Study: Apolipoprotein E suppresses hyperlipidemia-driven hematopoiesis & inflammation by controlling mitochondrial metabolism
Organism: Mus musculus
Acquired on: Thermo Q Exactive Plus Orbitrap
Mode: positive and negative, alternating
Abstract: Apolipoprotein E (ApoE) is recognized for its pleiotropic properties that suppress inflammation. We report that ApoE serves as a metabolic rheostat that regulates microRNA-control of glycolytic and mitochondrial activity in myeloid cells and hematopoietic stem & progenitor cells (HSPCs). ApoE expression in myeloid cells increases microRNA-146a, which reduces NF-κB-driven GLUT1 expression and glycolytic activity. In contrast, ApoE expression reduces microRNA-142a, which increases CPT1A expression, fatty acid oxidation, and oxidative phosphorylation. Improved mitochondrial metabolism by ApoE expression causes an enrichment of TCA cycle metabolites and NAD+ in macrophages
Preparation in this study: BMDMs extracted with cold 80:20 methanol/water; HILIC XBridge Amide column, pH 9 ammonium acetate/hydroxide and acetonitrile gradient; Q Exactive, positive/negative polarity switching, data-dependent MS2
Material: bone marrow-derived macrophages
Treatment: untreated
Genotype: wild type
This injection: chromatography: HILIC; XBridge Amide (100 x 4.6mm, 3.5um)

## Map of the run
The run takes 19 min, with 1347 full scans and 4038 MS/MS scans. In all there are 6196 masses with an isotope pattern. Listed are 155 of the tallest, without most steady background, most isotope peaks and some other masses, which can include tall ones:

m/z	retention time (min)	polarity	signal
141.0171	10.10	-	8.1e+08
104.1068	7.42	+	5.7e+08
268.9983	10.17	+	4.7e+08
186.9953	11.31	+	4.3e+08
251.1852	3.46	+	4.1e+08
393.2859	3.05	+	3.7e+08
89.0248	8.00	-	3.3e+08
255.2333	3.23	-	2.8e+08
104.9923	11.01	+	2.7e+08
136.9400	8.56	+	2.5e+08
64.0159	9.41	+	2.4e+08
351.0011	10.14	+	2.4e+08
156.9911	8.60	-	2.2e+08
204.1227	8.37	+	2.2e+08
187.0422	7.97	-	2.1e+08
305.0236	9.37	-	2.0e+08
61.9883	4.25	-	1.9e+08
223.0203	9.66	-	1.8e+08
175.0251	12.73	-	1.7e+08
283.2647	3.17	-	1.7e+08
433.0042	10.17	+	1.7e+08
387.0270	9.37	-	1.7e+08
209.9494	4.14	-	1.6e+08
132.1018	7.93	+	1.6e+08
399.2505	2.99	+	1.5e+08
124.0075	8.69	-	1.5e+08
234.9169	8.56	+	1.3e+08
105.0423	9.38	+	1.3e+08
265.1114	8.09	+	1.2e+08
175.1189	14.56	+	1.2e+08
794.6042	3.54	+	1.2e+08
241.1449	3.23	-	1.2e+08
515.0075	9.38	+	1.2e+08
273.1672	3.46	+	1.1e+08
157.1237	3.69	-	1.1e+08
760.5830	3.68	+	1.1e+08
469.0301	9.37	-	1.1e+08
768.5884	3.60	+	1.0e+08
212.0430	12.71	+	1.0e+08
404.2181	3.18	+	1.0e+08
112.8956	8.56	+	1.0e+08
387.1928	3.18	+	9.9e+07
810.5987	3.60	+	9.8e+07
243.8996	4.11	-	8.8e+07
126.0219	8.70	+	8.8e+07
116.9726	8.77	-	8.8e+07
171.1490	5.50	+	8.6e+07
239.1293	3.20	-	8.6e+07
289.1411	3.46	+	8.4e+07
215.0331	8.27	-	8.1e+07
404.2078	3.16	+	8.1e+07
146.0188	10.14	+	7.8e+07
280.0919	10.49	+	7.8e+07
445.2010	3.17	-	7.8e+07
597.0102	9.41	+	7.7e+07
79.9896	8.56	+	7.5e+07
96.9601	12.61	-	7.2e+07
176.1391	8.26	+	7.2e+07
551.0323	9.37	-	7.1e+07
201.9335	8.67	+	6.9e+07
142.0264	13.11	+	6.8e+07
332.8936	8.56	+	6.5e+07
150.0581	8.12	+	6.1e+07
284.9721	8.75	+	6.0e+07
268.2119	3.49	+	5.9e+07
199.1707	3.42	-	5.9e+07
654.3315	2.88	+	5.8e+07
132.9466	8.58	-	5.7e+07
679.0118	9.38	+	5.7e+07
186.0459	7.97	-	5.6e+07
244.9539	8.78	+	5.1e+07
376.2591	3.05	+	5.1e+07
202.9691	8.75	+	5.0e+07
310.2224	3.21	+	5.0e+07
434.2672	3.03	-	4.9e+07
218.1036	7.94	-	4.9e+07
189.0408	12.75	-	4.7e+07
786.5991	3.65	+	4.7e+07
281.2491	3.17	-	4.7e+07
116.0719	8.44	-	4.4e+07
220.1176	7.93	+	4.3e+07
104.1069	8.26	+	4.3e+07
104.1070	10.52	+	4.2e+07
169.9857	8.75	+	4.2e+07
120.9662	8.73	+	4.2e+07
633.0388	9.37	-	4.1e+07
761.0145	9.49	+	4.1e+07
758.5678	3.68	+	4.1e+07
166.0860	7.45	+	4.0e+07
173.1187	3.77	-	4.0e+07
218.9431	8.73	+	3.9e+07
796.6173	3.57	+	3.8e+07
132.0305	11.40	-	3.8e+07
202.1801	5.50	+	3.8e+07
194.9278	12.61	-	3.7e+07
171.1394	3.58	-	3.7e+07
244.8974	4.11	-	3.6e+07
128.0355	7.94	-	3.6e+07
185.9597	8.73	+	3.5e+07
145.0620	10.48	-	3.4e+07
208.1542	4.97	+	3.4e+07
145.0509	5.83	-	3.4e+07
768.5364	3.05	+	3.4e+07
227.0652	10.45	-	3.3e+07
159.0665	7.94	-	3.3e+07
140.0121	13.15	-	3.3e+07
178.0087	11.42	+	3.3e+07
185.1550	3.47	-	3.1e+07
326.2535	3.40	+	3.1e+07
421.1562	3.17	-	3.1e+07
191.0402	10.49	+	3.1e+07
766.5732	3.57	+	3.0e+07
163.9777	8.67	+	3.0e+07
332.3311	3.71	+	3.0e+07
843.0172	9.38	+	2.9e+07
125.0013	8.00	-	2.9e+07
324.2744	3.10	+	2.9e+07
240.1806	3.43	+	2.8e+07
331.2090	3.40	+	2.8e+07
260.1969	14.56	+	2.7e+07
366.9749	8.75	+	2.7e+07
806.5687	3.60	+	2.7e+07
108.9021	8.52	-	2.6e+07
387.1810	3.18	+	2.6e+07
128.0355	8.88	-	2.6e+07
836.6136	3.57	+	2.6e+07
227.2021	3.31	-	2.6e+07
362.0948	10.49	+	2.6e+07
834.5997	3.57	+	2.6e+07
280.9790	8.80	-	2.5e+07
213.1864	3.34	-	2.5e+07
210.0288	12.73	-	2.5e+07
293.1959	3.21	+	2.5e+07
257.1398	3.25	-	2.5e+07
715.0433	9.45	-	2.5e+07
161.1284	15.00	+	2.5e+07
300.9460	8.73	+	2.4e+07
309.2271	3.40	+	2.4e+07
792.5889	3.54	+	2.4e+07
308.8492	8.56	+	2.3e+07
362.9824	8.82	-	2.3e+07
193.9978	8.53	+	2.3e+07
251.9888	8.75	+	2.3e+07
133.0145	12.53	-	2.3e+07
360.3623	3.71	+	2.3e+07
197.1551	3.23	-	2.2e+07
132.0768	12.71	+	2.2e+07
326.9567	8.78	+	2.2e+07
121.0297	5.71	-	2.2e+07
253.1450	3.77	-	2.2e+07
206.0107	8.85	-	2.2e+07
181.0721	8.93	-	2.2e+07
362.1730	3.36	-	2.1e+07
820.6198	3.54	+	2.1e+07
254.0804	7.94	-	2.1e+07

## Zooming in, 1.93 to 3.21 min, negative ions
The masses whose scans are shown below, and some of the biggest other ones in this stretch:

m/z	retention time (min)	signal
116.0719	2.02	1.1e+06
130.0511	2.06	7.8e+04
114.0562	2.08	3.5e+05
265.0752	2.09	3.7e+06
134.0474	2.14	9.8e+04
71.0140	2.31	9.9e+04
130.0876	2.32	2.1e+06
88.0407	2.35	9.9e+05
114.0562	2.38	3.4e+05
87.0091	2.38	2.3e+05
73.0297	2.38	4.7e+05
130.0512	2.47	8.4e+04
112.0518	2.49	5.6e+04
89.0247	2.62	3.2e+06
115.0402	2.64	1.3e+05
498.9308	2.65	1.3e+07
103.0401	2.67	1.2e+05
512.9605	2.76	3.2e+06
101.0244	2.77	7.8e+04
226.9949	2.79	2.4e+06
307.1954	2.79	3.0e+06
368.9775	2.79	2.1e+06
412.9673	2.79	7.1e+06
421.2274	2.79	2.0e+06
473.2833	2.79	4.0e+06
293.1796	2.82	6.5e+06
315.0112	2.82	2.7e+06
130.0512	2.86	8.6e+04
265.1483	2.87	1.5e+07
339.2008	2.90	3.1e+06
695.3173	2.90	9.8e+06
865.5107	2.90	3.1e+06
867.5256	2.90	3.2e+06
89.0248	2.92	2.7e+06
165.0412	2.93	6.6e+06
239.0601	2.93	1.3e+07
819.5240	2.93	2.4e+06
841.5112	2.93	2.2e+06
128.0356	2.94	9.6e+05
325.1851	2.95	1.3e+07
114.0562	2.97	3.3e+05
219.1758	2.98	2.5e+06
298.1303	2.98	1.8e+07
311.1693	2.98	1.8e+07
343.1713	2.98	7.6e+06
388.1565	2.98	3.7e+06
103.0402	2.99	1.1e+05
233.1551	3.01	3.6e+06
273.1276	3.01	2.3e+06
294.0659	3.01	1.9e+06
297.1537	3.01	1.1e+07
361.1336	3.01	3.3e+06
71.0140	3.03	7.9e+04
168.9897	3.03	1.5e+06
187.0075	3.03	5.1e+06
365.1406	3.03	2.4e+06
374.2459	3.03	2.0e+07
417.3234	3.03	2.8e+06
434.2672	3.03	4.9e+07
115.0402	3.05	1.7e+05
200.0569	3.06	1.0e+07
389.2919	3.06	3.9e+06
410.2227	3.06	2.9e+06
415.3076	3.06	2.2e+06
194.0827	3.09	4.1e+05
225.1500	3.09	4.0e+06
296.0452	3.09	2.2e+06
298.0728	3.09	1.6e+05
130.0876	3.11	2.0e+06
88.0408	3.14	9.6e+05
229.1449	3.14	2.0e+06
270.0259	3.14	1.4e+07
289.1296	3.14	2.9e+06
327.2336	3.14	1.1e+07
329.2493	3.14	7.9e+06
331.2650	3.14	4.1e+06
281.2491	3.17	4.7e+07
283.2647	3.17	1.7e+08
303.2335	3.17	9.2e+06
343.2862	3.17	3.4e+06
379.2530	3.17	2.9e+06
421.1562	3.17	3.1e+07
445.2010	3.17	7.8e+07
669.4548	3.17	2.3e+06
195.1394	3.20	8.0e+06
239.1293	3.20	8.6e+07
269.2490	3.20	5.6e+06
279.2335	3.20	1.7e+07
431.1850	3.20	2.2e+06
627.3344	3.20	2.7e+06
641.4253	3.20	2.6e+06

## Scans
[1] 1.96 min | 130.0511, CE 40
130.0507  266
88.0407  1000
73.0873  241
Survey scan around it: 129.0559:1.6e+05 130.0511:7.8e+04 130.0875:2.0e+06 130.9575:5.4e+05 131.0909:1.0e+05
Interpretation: The ion is C5H8NO3-. This scan alone may not settle the call. Estimated probability 0.97. The spectrum may be mixed.
Fragment ions: 88.0407 = C3H6NO2- loss of C2H2O; 130.0507 = C5H8NO3- (precursor)

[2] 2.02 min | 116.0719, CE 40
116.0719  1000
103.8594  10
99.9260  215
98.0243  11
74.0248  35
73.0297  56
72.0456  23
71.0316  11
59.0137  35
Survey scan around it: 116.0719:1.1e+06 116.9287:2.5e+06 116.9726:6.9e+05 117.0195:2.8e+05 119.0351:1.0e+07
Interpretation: The ion is C5H10NO2-.

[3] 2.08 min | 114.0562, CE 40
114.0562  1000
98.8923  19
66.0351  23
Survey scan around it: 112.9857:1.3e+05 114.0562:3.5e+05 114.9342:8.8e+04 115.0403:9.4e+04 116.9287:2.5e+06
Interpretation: Ion C5H8NO2-, likely [M-H]- of C5H9NO2; structure open. This scan alone may not settle the call. Estimated probability 0.91.
Fragment ions: 66.0351 = C4H4N- loss of CH4O2; 114.0562 = C5H8NO2- (precursor)
Chance of each structure for C5H9NO2 [M-H]-: 0.12 1-methylazetidine-2-carboxylic acid, CN1CCC1C(=O)O; 0.05 2-(ethenylamino)propanoic acid, C=CNC(C)C(=O)O; 0.05 3-aminocyclobutane-1-carboxylic acid, NC1CC(C(=O)O)C1; 0.04 2-aminocyclobutane-1-carboxylic acid, NC1CCC1C(=O)O; 0.04 4-methylazetidine-2-carboxylic acid, CC1CC(C(=O)O)N1; 0.70 other

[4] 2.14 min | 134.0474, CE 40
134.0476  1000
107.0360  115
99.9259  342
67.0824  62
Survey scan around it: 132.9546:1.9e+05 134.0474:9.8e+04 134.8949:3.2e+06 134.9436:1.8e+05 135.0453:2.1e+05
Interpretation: The ion is C5H4N5-.

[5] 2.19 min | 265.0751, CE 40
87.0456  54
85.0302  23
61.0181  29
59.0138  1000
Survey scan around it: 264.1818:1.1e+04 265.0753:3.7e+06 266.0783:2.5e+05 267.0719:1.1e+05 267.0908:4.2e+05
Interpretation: Ranked ion formulas (unconfirmed): C10H17O6S- 0.84. Top candidate: [M-H]- of C10H18O6S. If C10H17O6S-: assigned ions: 87.0456 C4H7O2-, 59.0138 C2H3O2-.

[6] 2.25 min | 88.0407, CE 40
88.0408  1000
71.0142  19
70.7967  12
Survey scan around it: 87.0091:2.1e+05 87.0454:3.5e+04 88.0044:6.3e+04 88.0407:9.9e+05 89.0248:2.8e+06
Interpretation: The ion is C3H6NO2-. May be an in-source fragment. Estimated probability 0.91.
Fragment ions: 71.0142 = C3H3O2- loss of NH3; 88.0408 = C3H6NO2- (precursor)

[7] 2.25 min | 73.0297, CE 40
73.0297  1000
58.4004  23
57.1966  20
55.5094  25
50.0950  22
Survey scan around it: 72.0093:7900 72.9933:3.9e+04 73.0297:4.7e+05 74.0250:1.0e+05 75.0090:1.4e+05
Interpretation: The ion is C3H5O2-. This scan alone may not settle the call.

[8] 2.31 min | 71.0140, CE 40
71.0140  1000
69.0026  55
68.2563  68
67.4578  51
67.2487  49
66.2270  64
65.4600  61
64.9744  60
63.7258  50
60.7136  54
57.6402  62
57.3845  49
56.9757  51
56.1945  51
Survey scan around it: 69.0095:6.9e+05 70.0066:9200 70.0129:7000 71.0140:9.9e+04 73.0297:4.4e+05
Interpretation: Ion C3H3O2-, likely [M-H]- of C3H4O2; structure open.

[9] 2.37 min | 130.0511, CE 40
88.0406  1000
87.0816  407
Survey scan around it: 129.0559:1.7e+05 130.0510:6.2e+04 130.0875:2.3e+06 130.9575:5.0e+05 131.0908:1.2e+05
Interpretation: The ion is C5H8NO3-. This scan alone may not settle the call. Estimated probability 0.98. The spectrum may be mixed.
Fragment ions: 88.0406 = C3H6NO2- loss of C2H2O

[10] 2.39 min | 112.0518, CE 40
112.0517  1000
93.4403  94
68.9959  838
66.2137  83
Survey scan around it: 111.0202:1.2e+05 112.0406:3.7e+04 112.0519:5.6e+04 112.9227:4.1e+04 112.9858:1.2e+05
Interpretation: The ion is C4H6N3O-. This scan alone may not settle the call. The spectrum may be mixed.

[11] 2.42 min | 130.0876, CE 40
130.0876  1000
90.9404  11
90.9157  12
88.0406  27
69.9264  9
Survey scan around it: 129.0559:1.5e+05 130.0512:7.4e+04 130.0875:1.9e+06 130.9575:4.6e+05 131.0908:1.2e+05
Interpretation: Ion C6H12NO2-, likely [M-H]- of C6H13NO2; structure open.

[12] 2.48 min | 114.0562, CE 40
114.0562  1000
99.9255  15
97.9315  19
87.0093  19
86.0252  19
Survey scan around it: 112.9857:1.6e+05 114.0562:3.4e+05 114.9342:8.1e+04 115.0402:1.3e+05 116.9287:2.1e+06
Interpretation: Ion C5H8NO2-, likely [M-H]- of C5H9NO2; structure open.

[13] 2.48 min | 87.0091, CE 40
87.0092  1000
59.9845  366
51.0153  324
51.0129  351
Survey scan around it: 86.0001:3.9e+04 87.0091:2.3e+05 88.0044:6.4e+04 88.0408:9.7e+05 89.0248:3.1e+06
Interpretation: Tentative composition C3H3O3-.

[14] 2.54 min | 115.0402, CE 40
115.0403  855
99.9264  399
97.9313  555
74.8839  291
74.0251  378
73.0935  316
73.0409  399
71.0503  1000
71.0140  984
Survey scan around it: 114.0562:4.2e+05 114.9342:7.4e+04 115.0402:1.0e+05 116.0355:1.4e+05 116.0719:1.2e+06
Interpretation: Ion C5H7O3-, likely [M-H]- of C5H8O3; structure open. The spectrum may be mixed.

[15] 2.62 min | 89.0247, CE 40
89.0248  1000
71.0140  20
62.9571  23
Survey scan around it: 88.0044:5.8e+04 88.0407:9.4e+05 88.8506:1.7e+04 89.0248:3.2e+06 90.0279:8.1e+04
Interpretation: Tentative composition C3H5O3-.

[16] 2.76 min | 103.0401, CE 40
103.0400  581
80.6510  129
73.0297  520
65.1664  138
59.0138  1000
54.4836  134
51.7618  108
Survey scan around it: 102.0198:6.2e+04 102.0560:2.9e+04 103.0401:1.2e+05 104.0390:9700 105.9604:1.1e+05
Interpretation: The ion is C4H7O3-. Estimated probability 1.00.
Fragment ions: 59.0138 = C2H3O2- loss of C2H4O; 73.0297 = C3H5O2- loss of CH2O; 103.0400 = C4H7O3- (precursor)

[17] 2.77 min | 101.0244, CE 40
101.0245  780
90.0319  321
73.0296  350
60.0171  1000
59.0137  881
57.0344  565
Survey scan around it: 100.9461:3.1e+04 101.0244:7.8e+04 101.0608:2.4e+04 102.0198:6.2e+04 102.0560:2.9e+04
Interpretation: The ion is C4H5O3-. Estimated probability 1.00.
Fragment ions: 57.0344 = C3H5O- loss of CO2; 59.0137 = C2H3O2- loss of C2H2O; 73.0296 = C3H5O2- loss of CO; 101.0245 = C4H5O3- (precursor)

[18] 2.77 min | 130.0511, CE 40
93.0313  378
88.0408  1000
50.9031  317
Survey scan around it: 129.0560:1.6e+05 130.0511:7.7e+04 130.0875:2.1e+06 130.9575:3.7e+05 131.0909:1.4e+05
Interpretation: The ion is C5H8NO3-. Estimated probability 1.00.
Fragment ions: 88.0408 = C3H6NO2- loss of C2H2O

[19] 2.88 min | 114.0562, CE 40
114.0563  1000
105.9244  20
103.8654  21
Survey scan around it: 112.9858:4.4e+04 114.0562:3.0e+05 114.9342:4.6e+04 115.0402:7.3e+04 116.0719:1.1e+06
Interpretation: Tentative composition C5H8NO2-. This scan alone may not settle the call.

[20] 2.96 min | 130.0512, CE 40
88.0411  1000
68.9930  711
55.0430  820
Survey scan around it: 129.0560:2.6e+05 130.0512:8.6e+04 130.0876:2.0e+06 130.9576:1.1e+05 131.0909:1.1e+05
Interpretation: The ion is C5H8NO3-. Estimated probability 0.93.
Fragment ions: 88.0411 = C3H6NO2- loss of C2H2O

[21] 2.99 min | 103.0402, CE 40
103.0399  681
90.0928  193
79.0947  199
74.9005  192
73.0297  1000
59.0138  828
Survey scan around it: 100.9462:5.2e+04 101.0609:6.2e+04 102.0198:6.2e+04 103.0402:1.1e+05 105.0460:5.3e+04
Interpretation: The ion is C4H7O3-. Estimated probability 1.00.
Fragment ions: 59.0138 = C2H3O2- loss of C2H4O; 73.0297 = C3H5O2- loss of CH2O; 103.0399 = C4H7O3- (precursor)

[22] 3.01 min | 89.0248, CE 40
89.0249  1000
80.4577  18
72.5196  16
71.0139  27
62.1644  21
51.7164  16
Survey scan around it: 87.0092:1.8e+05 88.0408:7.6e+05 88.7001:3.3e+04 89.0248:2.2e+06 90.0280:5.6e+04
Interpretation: The ion is C3H5O3-. This scan alone may not settle the call.

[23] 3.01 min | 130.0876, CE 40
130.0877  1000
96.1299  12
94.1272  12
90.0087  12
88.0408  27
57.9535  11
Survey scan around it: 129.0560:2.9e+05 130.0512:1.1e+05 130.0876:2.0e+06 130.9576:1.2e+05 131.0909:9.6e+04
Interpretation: Ion C6H12NO2-, likely [M-H]- of C6H13NO2; structure open.

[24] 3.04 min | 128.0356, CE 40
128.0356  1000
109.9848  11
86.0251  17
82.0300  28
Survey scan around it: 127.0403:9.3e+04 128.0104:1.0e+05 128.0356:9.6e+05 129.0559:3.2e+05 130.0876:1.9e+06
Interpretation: The ion is C5H6NO3-. Estimated probability 1.00.
Fragment ions: 82.0300 = C4H4NO- loss of CH2O2; 86.0251 = C3H4NO2- loss of C2H2O; 128.0356 = C5H6NO3- (precursor)

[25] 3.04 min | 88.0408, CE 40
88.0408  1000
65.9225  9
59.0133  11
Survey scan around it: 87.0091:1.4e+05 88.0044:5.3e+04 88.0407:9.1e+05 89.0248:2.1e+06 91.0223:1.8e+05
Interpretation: Tentative composition C3H6NO2-. This scan alone may not settle the call. Estimated probability 0.85.
Fragment ions: 59.0133 = C2H3O2- loss of CH3N; 88.0408 = C3H6NO2- (precursor)
Chance of each structure for C3H7NO2 [M-H]-: 0.20 beta-Alanine, NCCC(=O)O; 0.80 other

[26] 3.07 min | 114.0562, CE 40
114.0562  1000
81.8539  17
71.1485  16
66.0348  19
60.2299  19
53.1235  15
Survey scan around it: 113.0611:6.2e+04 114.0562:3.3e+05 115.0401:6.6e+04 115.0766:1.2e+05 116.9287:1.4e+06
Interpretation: The ion is C5H8NO2-. This scan alone may not settle the call.

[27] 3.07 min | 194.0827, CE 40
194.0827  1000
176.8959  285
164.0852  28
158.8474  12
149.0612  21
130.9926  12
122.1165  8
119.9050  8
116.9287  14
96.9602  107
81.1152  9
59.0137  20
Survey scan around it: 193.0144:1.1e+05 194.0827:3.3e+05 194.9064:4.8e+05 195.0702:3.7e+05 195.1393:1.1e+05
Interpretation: Tentative composition C10H12NO3-.

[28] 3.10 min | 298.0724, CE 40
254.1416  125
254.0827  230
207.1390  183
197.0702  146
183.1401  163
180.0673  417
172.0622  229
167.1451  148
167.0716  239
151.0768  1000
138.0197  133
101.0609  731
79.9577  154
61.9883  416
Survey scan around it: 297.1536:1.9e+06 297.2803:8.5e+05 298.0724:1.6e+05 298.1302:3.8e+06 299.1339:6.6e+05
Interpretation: Tentative composition C16H12NO5-. The spectrum may be mixed.

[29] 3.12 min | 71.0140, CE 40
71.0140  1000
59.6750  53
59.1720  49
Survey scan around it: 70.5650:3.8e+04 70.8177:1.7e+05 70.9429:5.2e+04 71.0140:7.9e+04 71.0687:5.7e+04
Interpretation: The ion is C3H3O2-. This ion alone may not settle the call. The spectrum may be mixed.

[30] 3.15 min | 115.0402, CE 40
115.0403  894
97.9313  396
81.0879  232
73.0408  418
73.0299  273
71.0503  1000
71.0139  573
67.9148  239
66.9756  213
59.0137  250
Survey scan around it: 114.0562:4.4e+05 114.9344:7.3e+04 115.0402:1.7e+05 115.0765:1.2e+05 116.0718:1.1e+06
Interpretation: Ion C5H7O3-, likely [M-H]- of C5H8O3; structure open. Estimated probability 0.93.
Fragment ions: 59.0137 = C2H3O2- loss of C3H4O; 71.0139 = C3H3O2- loss of C2H4O; 71.0503 = C4H7O- loss of CO2; 73.0299 = C3H5O2- loss of C2H2O; 115.0403 = C5H7O3- (precursor)

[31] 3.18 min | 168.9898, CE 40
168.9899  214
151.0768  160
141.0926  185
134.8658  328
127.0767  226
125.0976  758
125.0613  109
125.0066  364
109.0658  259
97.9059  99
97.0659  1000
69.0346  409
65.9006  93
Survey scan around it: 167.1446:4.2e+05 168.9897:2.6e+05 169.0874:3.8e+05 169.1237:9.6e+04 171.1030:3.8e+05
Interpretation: Likely inorganic or metal-containing ion. This scan alone may not settle the call. Estimated probability 0.78. The spectrum may be mixed.

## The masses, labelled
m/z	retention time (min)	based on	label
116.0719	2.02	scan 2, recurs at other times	probably C5H10NO2- (perhaps background, or a peak's tail)
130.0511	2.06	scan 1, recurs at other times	probably C5H8NO3- (the spectrum may be mixed) (perhaps background, or a peak's tail)
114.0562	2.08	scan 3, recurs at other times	probably C5H9NO2 [M-H]- (perhaps background, or a peak's tail)
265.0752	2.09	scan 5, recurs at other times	unlabelled (perhaps background, or a peak's tail)
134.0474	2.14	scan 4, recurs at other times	probably C5H4N5- (perhaps background, or a peak's tail)
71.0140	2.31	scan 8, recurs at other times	probably C3H4O2 [M-H]- (perhaps background, or a peak's tail)
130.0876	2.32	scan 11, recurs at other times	probably C6H13NO2 [M-H]- (perhaps background, or a peak's tail)
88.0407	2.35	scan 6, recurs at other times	probably C3H6NO2- (perhaps background, or a peak's tail)
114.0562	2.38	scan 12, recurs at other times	probably C5H9NO2 [M-H]- (perhaps background, or a peak's tail)
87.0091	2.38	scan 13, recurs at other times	tentatively C3H3O3- (perhaps background, or a peak's tail)
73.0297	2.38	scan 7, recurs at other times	probably C3H5O2- (perhaps background, or a peak's tail)
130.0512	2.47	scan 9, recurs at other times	probably C5H8NO3- (the spectrum may be mixed) (perhaps background, or a peak's tail)
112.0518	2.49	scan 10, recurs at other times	probably C4H6N3O- (the spectrum may be mixed) (perhaps background, or a peak's tail)
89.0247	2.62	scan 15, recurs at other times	tentatively C3H5O3- (perhaps background, or a peak's tail)
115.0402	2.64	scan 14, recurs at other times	probably C5H8O3 [M-H]- (the spectrum may be mixed) (perhaps background, or a peak's tail)
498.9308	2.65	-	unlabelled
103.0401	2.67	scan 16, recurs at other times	C4H7O3- (perhaps background, or a peak's tail)
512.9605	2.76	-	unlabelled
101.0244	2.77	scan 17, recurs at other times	C4H5O3- (perhaps background, or a peak's tail)
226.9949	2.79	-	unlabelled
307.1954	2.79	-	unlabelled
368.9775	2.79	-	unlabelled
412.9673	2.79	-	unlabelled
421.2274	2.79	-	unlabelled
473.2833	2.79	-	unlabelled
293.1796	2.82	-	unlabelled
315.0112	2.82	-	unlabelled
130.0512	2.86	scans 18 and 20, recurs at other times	C5H8NO3- (perhaps background, or a peak's tail)
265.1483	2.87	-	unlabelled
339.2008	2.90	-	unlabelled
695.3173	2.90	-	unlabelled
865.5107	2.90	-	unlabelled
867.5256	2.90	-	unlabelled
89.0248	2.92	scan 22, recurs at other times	probably C3H5O3- (perhaps background, or a peak's tail)
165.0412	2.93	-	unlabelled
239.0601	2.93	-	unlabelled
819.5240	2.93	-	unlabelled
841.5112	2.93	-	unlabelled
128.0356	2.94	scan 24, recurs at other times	C5H6NO3- (perhaps background, or a peak's tail)
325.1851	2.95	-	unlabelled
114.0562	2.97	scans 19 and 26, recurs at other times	tentatively C5H8NO2- (perhaps background, or a peak's tail)
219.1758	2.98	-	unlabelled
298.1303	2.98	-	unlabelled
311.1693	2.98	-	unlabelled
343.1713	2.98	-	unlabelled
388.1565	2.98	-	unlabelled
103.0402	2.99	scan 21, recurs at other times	C4H7O3- (perhaps background, or a peak's tail)
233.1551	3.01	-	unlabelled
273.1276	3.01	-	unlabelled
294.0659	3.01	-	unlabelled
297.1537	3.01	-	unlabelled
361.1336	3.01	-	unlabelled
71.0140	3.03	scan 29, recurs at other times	probably C3H3O2- (the spectrum may be mixed) (perhaps background, or a peak's tail)
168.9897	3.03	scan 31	probably an inorganic or metal-containing ion
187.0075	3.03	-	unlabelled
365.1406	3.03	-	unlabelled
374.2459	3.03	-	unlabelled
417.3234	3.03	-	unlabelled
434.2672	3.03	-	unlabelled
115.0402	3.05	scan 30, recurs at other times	probably C5H8O3 [M-H]- (perhaps background, or a peak's tail)
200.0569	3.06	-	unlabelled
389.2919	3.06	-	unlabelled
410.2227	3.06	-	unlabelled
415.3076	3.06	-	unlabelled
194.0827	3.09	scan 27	tentatively C10H12NO3-
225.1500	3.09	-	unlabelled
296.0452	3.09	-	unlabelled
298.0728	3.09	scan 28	tentatively C16H12NO5- (the spectrum may be mixed)
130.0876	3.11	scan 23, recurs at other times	probably C6H13NO2 [M-H]- (perhaps background, or a peak's tail)
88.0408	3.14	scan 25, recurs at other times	tentatively C3H6NO2- (perhaps background, or a peak's tail)
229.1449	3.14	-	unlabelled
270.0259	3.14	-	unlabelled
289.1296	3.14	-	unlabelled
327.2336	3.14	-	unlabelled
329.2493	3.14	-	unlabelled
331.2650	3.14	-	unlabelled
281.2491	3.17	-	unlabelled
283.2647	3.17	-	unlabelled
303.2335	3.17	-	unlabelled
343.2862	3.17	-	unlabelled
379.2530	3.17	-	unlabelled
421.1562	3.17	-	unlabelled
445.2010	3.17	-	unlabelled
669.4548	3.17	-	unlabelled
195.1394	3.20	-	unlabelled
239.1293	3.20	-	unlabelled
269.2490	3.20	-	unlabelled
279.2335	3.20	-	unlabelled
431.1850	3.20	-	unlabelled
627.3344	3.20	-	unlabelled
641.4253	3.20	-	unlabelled